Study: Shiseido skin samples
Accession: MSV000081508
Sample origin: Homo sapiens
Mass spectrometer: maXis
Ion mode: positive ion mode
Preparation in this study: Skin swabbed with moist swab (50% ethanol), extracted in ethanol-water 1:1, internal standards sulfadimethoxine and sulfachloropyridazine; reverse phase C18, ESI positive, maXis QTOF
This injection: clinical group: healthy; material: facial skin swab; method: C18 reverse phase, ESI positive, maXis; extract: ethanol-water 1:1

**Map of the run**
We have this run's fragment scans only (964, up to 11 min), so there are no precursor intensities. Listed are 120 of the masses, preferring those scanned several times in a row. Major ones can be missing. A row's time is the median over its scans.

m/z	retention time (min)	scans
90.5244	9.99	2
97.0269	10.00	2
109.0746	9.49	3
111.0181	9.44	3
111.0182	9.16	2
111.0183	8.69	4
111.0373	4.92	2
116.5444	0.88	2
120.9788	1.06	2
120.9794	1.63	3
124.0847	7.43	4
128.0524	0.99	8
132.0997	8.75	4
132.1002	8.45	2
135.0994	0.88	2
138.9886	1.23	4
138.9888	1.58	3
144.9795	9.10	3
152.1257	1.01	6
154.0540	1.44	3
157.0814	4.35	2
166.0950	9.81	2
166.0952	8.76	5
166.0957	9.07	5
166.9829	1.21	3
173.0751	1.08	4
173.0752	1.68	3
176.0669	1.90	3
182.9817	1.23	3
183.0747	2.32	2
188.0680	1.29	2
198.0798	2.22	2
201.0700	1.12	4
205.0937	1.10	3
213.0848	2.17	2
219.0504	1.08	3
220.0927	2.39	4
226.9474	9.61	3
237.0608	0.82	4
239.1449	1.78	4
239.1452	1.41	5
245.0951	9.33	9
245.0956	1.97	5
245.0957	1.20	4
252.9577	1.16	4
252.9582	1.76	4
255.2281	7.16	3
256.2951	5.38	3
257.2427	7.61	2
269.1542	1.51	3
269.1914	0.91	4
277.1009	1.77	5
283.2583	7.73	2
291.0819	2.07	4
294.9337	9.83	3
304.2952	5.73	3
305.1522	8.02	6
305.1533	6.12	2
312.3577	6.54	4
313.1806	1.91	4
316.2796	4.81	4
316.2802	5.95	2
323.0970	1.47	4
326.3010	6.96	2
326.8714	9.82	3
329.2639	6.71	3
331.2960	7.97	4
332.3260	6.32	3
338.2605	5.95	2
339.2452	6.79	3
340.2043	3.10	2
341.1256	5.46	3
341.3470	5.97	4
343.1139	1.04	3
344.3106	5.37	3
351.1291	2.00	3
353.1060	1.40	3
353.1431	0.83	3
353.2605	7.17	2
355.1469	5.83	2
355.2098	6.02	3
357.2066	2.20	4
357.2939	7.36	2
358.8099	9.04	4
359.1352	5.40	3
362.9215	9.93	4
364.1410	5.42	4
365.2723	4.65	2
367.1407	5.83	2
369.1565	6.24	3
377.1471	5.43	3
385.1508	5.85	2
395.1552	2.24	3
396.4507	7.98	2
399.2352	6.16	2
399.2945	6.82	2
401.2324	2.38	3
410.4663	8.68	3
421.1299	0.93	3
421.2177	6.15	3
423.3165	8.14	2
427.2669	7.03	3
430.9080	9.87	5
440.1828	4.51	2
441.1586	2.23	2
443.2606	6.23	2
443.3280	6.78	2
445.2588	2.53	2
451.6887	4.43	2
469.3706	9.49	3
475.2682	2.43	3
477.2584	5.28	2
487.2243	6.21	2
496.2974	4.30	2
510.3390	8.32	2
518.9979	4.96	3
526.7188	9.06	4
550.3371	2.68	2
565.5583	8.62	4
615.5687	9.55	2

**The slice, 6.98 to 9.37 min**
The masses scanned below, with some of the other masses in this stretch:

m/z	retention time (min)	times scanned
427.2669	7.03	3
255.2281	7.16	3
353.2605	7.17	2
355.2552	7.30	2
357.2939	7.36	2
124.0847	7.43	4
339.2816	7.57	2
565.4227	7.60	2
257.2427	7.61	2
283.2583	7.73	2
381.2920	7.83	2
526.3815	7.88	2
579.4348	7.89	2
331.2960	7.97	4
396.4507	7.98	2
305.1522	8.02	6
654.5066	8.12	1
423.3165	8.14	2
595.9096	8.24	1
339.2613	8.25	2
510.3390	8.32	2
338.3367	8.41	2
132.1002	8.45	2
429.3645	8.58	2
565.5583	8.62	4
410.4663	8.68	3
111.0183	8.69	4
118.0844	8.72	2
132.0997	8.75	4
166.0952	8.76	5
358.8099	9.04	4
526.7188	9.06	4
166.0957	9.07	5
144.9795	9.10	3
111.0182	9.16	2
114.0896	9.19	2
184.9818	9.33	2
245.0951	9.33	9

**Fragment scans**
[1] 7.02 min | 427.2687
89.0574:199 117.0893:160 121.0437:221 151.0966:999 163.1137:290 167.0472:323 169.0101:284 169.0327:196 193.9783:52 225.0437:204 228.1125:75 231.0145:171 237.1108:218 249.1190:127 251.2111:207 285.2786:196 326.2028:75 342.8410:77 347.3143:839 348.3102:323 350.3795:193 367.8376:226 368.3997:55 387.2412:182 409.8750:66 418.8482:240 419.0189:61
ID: Ion formula C20H43O7S+; adduct and structure open. This scan alone may not settle the call.

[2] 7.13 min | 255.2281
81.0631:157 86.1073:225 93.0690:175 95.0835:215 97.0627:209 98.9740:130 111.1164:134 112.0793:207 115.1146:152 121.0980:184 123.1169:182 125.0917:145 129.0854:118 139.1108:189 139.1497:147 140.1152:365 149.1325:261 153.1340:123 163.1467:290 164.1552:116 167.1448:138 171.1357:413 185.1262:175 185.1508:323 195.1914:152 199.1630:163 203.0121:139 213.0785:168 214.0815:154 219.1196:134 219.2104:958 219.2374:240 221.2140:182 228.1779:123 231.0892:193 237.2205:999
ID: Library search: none. No confident formula.

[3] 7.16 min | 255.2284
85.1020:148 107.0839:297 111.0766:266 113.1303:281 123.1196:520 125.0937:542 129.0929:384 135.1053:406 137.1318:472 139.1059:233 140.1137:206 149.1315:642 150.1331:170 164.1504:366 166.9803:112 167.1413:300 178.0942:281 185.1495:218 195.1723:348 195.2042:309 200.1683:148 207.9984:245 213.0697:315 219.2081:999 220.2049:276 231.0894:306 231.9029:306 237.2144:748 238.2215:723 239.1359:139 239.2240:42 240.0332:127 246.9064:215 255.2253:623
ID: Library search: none. No confident formula. Neutral losses: 2 H2O to 219.2081.

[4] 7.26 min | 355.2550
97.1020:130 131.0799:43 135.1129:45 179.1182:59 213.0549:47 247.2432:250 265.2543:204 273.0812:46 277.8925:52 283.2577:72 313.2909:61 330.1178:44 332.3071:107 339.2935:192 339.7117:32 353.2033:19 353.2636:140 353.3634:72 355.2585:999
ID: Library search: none. No confident formula. Small ions: 131.0799 C5H11N2O2+, 97.1020 C7H13+.

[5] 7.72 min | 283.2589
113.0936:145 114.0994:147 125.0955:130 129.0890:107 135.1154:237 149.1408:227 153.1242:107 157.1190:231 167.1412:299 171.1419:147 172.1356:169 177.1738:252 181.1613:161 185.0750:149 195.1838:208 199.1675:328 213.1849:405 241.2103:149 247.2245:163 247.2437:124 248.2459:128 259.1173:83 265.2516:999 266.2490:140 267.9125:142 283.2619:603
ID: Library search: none. No confident formula. Neutral losses: C3H6 to 241.2103.

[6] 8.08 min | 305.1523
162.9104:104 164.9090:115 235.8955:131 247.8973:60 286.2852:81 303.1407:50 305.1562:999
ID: Tentative composition C16H22ClN4+.

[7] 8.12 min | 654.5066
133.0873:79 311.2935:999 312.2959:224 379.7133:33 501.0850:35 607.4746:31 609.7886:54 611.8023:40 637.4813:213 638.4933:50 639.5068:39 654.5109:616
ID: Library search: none. Formula candidates: C34H73NO8P+, score 0.25. Neutral losses: NH3 to 637.4813.

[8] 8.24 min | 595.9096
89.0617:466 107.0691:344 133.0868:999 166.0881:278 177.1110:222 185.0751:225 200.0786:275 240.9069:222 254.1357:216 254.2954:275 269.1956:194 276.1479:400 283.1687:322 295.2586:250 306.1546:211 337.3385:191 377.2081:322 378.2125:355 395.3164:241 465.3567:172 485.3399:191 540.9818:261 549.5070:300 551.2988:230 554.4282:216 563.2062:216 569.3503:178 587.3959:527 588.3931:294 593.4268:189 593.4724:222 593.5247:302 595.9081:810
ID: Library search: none. No confident formula. Small ions: 107.0691 C4H11O3+, 89.0617 C4H9O2+. Possible markers: 89.0617 (polyethylene glycol unit).

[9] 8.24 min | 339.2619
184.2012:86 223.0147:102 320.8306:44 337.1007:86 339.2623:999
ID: Tentative composition C22H36NaO+. This ion alone may not settle the call.

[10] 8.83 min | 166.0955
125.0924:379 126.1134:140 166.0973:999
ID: Tentative composition C8H12N3O+. This scan alone may not settle the call.

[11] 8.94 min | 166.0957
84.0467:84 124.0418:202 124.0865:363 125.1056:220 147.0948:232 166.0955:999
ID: Tentative composition C8H12N3O+. This scan alone may not settle the call.

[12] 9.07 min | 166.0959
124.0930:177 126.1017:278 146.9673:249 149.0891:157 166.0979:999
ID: Tentative composition C8H12N3O+. This scan alone may not settle the call.

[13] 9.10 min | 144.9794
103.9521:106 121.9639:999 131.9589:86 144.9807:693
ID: Likely inorganic or metal-containing ion.

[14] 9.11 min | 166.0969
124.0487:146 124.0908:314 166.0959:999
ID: Tentative composition C8H12N3O+. This scan alone may not settle the call.

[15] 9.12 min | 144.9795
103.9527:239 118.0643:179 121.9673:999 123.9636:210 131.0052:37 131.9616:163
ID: Likely inorganic or metal-containing ion.

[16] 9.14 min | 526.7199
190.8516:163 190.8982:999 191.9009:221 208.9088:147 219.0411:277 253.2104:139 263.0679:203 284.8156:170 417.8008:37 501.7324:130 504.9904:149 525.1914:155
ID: Likely inorganic or metal-containing ion. This scan alone may not settle the call.

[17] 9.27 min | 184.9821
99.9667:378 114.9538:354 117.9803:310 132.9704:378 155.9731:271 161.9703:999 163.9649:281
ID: Likely inorganic or metal-containing ion. This scan alone may not settle the call.

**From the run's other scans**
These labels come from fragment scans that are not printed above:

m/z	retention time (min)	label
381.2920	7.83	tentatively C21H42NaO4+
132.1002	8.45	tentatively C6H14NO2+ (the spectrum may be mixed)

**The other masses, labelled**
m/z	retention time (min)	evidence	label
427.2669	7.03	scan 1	probably C20H43O7S+
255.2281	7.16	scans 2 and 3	unknown
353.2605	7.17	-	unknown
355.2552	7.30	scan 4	unknown
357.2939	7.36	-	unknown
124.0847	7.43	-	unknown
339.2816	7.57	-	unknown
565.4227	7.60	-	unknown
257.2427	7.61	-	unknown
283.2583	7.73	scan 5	unknown
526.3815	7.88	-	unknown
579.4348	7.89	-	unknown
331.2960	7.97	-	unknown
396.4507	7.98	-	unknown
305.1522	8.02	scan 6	tentatively C16H22ClN4+
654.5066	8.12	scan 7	unknown
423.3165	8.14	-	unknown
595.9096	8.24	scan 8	unknown
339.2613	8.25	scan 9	tentatively C22H36NaO+
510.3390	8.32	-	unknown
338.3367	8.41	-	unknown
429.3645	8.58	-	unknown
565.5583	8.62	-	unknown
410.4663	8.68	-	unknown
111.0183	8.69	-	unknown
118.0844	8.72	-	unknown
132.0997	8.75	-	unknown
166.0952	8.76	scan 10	tentatively C8H12N3O+
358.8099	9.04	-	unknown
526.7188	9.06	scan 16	probably an inorganic or metal-containing ion
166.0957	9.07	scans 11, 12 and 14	tentatively C8H12N3O+
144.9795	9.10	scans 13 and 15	probably an inorganic or metal-containing ion
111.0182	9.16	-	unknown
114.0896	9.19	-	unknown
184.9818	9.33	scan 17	probably an inorganic or metal-containing ion
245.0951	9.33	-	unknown